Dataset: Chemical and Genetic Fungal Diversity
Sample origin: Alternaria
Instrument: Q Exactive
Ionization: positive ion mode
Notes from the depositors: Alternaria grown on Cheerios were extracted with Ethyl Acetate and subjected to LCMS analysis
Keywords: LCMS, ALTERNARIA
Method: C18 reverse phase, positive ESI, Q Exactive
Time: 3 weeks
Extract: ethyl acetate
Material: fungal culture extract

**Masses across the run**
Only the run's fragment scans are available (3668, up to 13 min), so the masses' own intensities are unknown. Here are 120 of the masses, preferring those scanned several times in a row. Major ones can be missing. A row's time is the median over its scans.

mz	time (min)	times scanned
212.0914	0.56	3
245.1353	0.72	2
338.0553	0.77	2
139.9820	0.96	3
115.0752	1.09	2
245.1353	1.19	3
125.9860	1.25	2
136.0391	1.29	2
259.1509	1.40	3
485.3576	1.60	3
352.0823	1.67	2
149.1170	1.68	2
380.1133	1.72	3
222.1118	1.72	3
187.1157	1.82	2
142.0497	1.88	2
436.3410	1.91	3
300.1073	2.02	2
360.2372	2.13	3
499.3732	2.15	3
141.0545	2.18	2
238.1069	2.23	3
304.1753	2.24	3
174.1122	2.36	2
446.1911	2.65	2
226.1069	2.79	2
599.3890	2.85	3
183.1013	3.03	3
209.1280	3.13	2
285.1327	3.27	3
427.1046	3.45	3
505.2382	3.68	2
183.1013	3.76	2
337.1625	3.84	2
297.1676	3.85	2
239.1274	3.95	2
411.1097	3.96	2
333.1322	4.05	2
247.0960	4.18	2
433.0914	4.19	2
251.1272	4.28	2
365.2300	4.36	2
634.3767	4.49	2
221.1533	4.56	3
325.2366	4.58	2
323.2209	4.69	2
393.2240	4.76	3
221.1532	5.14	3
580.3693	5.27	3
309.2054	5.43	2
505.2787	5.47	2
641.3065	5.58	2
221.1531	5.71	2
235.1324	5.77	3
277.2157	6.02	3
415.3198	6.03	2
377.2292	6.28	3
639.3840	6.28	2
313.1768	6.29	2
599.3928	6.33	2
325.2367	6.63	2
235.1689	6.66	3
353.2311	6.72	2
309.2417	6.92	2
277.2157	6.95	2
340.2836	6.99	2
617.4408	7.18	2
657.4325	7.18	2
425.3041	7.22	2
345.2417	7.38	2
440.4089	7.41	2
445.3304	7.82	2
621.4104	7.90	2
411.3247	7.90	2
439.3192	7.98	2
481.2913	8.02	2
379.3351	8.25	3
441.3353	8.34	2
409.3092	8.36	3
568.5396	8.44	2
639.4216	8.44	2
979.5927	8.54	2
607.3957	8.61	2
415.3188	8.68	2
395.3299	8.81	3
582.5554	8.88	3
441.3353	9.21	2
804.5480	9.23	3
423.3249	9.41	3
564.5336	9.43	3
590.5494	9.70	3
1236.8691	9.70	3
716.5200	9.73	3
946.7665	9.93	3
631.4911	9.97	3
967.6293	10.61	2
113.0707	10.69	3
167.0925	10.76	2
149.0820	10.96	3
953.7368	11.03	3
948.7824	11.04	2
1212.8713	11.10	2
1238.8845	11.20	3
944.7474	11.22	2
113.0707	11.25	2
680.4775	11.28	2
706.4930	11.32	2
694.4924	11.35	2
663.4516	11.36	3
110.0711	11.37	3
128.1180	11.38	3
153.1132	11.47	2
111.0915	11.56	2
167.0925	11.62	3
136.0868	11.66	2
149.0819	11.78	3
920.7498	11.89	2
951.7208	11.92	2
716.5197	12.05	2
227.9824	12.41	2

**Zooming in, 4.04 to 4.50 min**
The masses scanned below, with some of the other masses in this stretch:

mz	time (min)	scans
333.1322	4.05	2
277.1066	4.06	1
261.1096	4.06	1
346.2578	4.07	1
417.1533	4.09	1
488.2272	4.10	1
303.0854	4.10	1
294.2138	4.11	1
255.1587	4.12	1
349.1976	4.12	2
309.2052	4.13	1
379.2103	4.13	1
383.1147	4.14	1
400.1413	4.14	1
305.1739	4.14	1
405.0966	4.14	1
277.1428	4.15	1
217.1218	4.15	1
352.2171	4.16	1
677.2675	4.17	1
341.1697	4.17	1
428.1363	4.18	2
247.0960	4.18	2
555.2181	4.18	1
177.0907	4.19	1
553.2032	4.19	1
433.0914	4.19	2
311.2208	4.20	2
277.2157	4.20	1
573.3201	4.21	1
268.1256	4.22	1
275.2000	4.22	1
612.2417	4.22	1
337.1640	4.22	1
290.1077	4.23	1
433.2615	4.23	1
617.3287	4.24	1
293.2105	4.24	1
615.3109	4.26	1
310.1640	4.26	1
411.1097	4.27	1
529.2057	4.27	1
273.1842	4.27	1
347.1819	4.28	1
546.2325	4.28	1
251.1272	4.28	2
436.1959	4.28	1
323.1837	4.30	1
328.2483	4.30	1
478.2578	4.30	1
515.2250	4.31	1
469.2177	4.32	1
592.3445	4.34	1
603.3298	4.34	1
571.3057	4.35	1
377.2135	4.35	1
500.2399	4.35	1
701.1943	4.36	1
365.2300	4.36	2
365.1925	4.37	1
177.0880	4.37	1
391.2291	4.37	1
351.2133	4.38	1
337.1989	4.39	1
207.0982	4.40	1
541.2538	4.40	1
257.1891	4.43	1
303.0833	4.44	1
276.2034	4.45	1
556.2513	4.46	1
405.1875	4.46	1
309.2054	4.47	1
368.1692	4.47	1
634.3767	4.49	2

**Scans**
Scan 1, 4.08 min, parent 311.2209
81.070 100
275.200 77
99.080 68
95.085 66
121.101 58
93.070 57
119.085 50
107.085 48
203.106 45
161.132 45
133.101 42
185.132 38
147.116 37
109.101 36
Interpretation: Composition C18H31O4+; not identified further.
Peak formulas, by exact mass:
81.070 = C6H9+
93.070 = C7H9+
95.085 = C7H11+
99.080 = C6H11O+
107.085 = C8H11+
109.101 = C8H13+
119.085 = C9H11+
133.101 = C10H13+
147.116 = C11H15+
161.132 = C12H17+
275.200 = C18H27O2+ (loss of 2 H2O)

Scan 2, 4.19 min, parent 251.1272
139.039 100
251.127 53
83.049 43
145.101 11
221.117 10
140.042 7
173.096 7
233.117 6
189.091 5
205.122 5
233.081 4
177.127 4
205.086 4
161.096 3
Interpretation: Likely formula C14H18O4 ([M+H]+, ion C14H19O4+). Likely class: Pyrans.
Peak formulas, by exact mass:
83.049 = C5H7O+
139.039 = C7H7O3+
145.101 = C11H13+
173.096 = C12H13O+ (loss of C2H6O3)
189.091 = C12H13O2+ (loss of C2H6O2)
205.122 = C13H17O2+ (loss of CH2O2)
221.117 = C13H17O3+ (loss of CH2O)
233.117 = C14H17O3+ (loss of H2O)
251.127 = C14H19O4+ (precursor)

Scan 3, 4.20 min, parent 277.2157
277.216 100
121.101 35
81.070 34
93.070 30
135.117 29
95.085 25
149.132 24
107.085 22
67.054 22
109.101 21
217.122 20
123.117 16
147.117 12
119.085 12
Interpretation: Composition C18H29O2+; not identified further.
Peak formulas, by exact mass:
67.054 = C5H7+
81.070 = C6H9+
93.070 = C7H9+
95.085 = C7H11+
107.085 = C8H11+
109.101 = C8H13+
119.085 = C9H11+
123.117 = C9H15+
135.117 = C10H15+
147.117 = C11H15+
149.132 = C11H17+
277.216 = C18H29O2+ (precursor)

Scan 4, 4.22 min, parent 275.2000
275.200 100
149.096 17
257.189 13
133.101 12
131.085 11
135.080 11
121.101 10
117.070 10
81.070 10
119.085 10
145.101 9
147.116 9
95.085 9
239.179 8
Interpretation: Composition C18H27O2+; not identified further.
Peak formulas, by exact mass:
81.070 = C6H9+
95.085 = C7H11+
117.070 = C9H9+
119.085 = C9H11+
131.085 = C10H11+
133.101 = C10H13+
135.080 = C9H11O+
145.101 = C11H13+
147.116 = C11H15+
149.096 = C10H13O+
239.179 = C18H23+ (loss of 2 H2O)
257.189 = C18H25O+ (loss of H2O)
275.200 = C18H27O2+ (precursor)

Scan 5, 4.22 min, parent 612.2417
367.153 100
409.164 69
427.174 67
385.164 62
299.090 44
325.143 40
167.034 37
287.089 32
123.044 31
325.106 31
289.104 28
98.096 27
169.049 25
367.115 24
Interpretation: Losses from the precursor: C8H13NO5 to 409.164. Low-mass fragments fit 169.049 C8H9O4+, 123.044 C7H7O2+, 98.096 C6H12N+. Ranked ion formulas (unconfirmed): C30H39NNaO11+, score 0.09.

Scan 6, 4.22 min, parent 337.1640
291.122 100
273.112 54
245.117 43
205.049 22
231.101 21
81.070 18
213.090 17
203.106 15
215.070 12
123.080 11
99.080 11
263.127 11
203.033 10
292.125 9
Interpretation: Likely formula C18H24O6 ([M+H]+, ion C18H25O6+).
Peak formulas, by exact mass:
81.070 = C6H9+
99.080 = C6H11O+
123.080 = C8H11O+
203.106 = C13H15O2+
205.049 = C11H9O4+
231.101 = C14H15O3+
245.117 = C15H17O3+ (loss of C3H8O3)
263.127 = C15H19O4+ (loss of C3H6O2)
273.112 = C16H17O4+
291.122 = C16H19O5+ (loss of C2H6O)

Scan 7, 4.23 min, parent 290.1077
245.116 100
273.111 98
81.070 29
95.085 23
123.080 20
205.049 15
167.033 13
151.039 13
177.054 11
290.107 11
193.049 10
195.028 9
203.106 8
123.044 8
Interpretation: Low-mass fragments fit 81.070 C6H9+.

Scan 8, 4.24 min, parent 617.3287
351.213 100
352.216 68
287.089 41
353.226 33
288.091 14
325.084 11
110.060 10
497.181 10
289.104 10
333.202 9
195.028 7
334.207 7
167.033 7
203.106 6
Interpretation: Low-mass fragments fit 110.060 C6H8NO+.

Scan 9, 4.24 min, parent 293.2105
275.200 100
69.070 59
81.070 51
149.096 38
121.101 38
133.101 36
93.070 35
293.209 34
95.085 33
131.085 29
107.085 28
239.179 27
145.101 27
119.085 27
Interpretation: Composition C18H29O3+; not identified further.
Peak formulas, by exact mass:
69.070 = C5H9+
81.070 = C6H9+
93.070 = C7H9+
95.085 = C7H11+
107.085 = C8H11+
119.085 = C9H11+
131.085 = C10H11+
133.101 = C10H13+
145.101 = C11H13+
149.096 = C10H13O+
239.179 = C18H23+ (loss of 3 H2O)
275.200 = C18H27O2+ (loss of H2O)
293.209 = C18H29O3+ (precursor)

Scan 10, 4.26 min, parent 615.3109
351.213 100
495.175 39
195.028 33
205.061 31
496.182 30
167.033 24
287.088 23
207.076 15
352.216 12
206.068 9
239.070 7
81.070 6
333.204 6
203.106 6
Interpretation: Low-mass fragments fit 81.070 C6H9+.

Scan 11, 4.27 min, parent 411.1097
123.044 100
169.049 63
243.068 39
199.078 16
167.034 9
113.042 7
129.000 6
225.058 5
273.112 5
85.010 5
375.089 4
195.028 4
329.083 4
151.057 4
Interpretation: Likely formula C19H22O8S ([M+H]+, ion C19H23O8S+).
Structure candidates for C19H22O8S [M+H]+, most likely first:
0.31 Cyclothiocurvularin A, CC1CCCC2SCC(O)(C(=O)O)C2C(=O)c2c(O)cc(O)cc2CC(=O)O1
0.69 not listed
Peak formulas, by exact mass:
85.010 = C4H5S+
113.042 = C6H9S+
123.044 = C7H7O2+
129.000 = C5H5O2S+
151.057 = C9H11S+
167.034 = C8H7O4+
169.049 = C8H9O4+
195.028 = C9H7O5+
199.078 = C10H15O2S+
225.058 = C11H13O3S+
243.068 = C11H15O4S+
273.112 = C16H17O4+
329.083 = C18H17O4S+
375.089 = C19H19O6S+ (loss of 2 H2O)

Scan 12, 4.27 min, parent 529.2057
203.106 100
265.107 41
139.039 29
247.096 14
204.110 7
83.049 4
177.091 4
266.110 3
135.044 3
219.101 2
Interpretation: Composition C28H33O10+; not identified further.
Peak formulas, by exact mass:
139.039 = C7H7O3+
203.106 = C13H15O2+
247.096 = C14H15O4+
265.107 = C14H17O5+

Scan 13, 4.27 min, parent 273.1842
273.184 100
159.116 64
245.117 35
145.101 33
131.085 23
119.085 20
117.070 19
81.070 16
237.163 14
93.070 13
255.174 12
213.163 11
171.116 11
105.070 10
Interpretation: Composition C18H25O2+; not identified further.
Peak formulas, by exact mass:
81.070 = C6H9+
93.070 = C7H9+
105.070 = C8H9+
117.070 = C9H9+
119.085 = C9H11+
131.085 = C10H11+
145.101 = C11H13+
159.116 = C12H15+
171.116 = C13H15+
213.163 = C16H21+ (loss of C2H4O2)
237.163 = C18H21+ (loss of 2 H2O)
255.174 = C18H23O+ (loss of H2O)
273.184 = C18H25O2+ (precursor)

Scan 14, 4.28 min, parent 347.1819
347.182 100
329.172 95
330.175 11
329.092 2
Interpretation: Likely formula C18H28O5 ([M+Na]+, ion C18H28NaO5+).
Structure candidates for C18H28O5 [M+Na]+, most likely first:
0.24 Hymeglusin, CC(=CC(=O)O)C=C(C)CC(C)CCCCC1OC(=O)C1CO
0.07 CCC1C(=O)CC(O)C1C=CC(O)CC=CCCCCC(=O)O
0.04 CCC(O)C=CC1C(O)CC(=O)C1CC=CCCCCC(=O)O
0.04 CCC=CCC1C(O)CC(=O)C1C=CC(O)CCCCC(=O)O
0.61 not listed
Peak formulas, by exact mass:
329.172 = C18H26NaO4+ (loss of H2O)
347.182 = C18H28NaO5+ (precursor)

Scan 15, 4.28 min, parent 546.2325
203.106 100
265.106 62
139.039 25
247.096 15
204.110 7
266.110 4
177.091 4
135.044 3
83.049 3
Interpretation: Likely formula C14H16O5 ([2M+NH4]+, ion C28H36NO10+). Another ion of the same compound would help confirm this.
Peak formulas, by exact mass:
139.039 = C7H7O3+
203.106 = C13H15O2+
247.096 = C14H15O4+
265.106 = C14H17O5+

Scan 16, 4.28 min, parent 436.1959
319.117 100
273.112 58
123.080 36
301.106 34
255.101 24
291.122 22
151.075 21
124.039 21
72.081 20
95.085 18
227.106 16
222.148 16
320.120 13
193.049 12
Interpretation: Likely formula C22H29NO8 ([M+H]+, ion C22H30NO8+). Likely class: Carboxylic acids and derivatives.
Peak formulas, by exact mass:
72.081 = C4H10N+
95.085 = C7H11+
123.080 = C8H11O+
124.039 = C6H6NO2+
151.075 = C9H11O2+
193.049 = C10H9O4+
222.148 = C13H20NO2+
227.106 = C15H15O2+
255.101 = C16H15O3+
273.112 = C16H17O4+
291.122 = C16H19O5+
301.106 = C17H17O5+
319.117 = C17H19O6+

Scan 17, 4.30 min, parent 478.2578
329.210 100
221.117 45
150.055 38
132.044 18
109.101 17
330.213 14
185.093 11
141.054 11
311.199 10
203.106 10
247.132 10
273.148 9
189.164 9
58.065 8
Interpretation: Ranked ion formulas (unconfirmed): C29H36NO5+, score 0.85. Under C29H36NO5+: fragment formulas: 329.210 C21H29O3+, 311.199 C21H27O2+, 273.148 C17H21O3+, 247.132 C15H19O3+, 221.117 C13H17O3+, 203.106 C13H15O2+, 189.164 C14H21+, 150.055 C8H8NO2+, 141.054 C7H9O3+, 132.044 C8H6NO+, 109.101 C8H13+, 58.065 C3H8N+.

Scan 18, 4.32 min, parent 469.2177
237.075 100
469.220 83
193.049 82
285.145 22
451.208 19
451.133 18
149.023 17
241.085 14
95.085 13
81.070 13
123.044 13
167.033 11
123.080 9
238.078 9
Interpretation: Best ion formula, uncertain: C25H34NaO7+. This scan alone may not settle the call.
Peak formulas, by exact mass:
81.070 = C6H9+
95.085 = C7H11+
123.044 = C7H7O2+
123.080 = C8H11O+
149.023 = C8H5O3+
167.033 = C8H7O4+
193.049 = C10H9O4+
237.075 = C12H13O5+
241.085 = C15H13O3+
285.145 = C16H22NaO3+
451.208 = C25H32NaO6+ (loss of H2O)
469.220 = C25H34NaO7+ (precursor)

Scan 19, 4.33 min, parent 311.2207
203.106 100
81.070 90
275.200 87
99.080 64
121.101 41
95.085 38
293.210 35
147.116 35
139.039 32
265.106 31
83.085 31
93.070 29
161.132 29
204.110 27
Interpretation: Composition C18H31O4+; not identified further.
Peak formulas, by exact mass:
81.070 = C6H9+
83.085 = C6H11+
93.070 = C7H9+
95.085 = C7H11+
99.080 = C6H11O+
139.039 = C7H7O3+
147.116 = C11H15+
161.132 = C12H17+
275.200 = C18H27O2+ (loss of 2 H2O)
293.210 = C18H29O3+ (loss of H2O)

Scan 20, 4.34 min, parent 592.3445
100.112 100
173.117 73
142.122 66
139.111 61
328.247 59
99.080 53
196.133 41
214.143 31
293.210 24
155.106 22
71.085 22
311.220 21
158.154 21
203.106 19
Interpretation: Low-mass fragments fit 173.117 C9H17O3+, 158.154 C9H20NO+, 155.106 C9H15O2+, 142.122 C8H16NO+, 139.111 C9H15O+, 100.112 C6H14N+, 99.080 C6H11O+, 71.085 C5H11+. Ranked ion formulas (unconfirmed): C30H51NNaO9+, score 0.11.

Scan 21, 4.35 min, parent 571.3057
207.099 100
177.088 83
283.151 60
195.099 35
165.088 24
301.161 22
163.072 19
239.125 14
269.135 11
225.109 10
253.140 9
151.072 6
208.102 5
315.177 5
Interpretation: Ranked ion formulas (unconfirmed): C31H48NaO6S+, score 0.09.

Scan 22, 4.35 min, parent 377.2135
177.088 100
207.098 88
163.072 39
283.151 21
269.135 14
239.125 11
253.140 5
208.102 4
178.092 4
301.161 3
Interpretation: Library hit: COCN(COC)c1nc(N(CO)COC)nc(N(COC)COC)n1; C14H28N6O6; [M+H]+.
Peak formulas, by exact mass:
163.072 = C6H7N6+
177.088 = C7H9N6+
207.098 = C8H11N6O+
283.151 = C11H19N6O3+
301.161 = C11H21N6O4+ (loss of C3H8O2)

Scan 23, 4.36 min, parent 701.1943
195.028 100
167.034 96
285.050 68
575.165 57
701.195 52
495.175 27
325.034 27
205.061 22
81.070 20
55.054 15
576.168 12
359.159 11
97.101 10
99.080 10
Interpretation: Low-mass fragments fit 99.080 C6H11O+, 97.101 C7H13+, 81.070 C6H9+, 55.054 C4H7+.

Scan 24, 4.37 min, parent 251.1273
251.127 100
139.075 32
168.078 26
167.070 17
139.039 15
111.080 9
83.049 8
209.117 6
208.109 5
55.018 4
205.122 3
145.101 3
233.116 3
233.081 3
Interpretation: Composition C14H19O4+; not identified further.
Peak formulas, by exact mass:
55.018 = C3H3O+
83.049 = C5H7O+
111.080 = C7H11O+
139.039 = C7H7O3+
139.075 = C8H11O2+
145.101 = C11H13+
167.070 = C9H11O3+ (loss of C5H8O)
168.078 = C9H12O3+•
205.122 = C13H17O2+ (loss of CH2O2)
208.109 = C12H16O3+•
209.117 = C12H17O3+ (loss of C2H2O)
233.116 = C14H17O3+ (loss of H2O)
251.127 = C14H19O4+ (precursor)

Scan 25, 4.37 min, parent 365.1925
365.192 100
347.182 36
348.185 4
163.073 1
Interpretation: Likely formula C18H30O6 ([M+Na]+, ion C18H30NaO6+).
Structure candidates for C18H30O6 [M+Na]+, most likely first:
0.46 2,3-Dinor-6-keto-prostaglandin F1 a, CCCCCC(O)C=CC1C(O)CC(O)C1CC(=O)CCC(=O)O
0.54 not listed
Peak formulas, by exact mass:
347.182 = C18H28NaO5+ (loss of H2O)
365.192 = C18H30NaO6+ (precursor)

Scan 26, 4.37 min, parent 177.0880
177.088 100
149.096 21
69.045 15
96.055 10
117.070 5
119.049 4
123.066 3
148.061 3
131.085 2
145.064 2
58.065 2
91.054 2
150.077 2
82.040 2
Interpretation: Best ion formula, uncertain: C7H9N6+.

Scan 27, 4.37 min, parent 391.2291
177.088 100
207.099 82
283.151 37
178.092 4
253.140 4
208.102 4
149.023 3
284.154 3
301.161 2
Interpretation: Putatively Hexa(methoxymethyl)melamine (C15H30N6O6, [M+H]+): COCN(COC)c1nc(N(COC)COC)nc(N(COC)COC)n1.
Peak formulas, by exact mass:
177.088 = C7H9N6+
207.099 = C8H11N6O+
301.161 = C11H21N6O4+ (loss of C4H10O2)

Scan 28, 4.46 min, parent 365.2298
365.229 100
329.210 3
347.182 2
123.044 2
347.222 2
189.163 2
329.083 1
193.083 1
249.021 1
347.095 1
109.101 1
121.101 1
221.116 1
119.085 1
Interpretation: Losses from the precursor: 2 H2O to 329.210. Low-mass fragments fit 123.044 C7H7O2+, 119.085 C9H11+, 109.101 C8H13+.

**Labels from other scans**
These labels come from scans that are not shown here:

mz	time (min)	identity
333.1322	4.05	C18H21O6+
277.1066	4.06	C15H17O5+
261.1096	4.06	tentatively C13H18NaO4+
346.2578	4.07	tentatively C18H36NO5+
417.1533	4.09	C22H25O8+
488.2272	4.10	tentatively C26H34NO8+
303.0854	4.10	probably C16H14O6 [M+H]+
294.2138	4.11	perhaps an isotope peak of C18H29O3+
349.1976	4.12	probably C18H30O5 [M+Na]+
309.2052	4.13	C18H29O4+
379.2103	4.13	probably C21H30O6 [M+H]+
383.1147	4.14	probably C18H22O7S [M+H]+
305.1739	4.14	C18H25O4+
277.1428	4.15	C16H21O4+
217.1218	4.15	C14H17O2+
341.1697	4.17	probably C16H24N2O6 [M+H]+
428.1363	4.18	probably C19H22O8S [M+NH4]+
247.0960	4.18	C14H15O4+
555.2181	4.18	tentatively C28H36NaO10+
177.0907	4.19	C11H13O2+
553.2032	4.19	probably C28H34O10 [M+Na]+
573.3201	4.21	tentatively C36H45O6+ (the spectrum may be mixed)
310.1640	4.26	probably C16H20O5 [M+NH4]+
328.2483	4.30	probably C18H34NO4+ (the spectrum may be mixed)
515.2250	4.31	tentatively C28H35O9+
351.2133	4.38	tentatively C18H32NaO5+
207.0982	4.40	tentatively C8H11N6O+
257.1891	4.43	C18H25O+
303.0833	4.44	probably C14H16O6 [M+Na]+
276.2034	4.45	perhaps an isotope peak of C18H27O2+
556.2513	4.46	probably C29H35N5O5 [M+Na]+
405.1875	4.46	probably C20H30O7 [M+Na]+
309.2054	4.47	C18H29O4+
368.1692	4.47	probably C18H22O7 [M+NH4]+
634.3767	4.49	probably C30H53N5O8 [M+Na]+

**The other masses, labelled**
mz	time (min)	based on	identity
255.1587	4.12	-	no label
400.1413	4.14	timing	probably [M+NH4]+ of the molecule that gives 383.1147 (C18H22O7S)
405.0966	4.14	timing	probably [M+Na]+ of the molecule that gives 383.1147 (C18H22O7S)
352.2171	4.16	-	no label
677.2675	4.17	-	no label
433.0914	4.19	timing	probably [M+Na]+ of the molecule that gives 411.1097 (C19H22O8S)
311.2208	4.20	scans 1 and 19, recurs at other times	C18H31O4+ (perhaps background, or a peak's tail)
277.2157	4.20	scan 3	C18H29O2+
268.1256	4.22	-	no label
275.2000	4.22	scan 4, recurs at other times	C18H27O2+ (perhaps background, or a peak's tail)
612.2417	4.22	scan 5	no label
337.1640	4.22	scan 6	probably C18H24O6 [M+H]+
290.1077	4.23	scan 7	no label
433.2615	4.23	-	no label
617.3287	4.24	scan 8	no label
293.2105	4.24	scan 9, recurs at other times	C18H29O3+ (perhaps background, or a peak's tail)
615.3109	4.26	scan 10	no label
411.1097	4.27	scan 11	probably C19H22O8S [M+H]+
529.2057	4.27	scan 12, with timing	probably [2M+H]+ of the molecule that gives 546.2325 (C14H16O5)
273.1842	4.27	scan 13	C18H25O2+
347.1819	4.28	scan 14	probably C18H28O5 [M+Na]+
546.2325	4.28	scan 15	probably C14H16O5 [2M+NH4]+
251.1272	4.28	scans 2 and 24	probably C14H18O4 [M+H]+
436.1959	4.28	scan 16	probably C22H29NO8 [M+H]+
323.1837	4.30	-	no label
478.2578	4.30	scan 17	no label
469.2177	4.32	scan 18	tentatively C25H34NaO7+
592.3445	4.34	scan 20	no label
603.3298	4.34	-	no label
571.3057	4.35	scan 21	no label
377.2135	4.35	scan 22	putatively COCN(CO)c1nc(N(COC)COC)nc(N(COC)COC)n1, C14H28N6O6 [M+H]+, usually a lab contaminant
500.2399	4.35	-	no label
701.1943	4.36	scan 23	no label
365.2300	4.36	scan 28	no label
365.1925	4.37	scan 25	probably C18H30O6 [M+Na]+
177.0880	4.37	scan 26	tentatively C7H9N6+
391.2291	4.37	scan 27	putatively Hexa(methoxymethyl)melamine, C15H30N6O6 [M+H]+, usually a lab contaminant
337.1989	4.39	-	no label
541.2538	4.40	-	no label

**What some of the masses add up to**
- At 4.14 min, 3 masses probably come from one molecule, C18H22O7S: 383.1147 [M+H]+, 405.0966 [M+Na]+ and 400.1413 [M+NH4]+.
- At 4.27 min, 2 masses probably come from one molecule, C19H22O8S: 411.1097 [M+H]+ and 433.0914 [M+Na]+.
- At 4.28 min, 2 masses probably come from one molecule, C14H16O5: 546.2325 [2M+NH4]+ and 529.2057 [2M+H]+.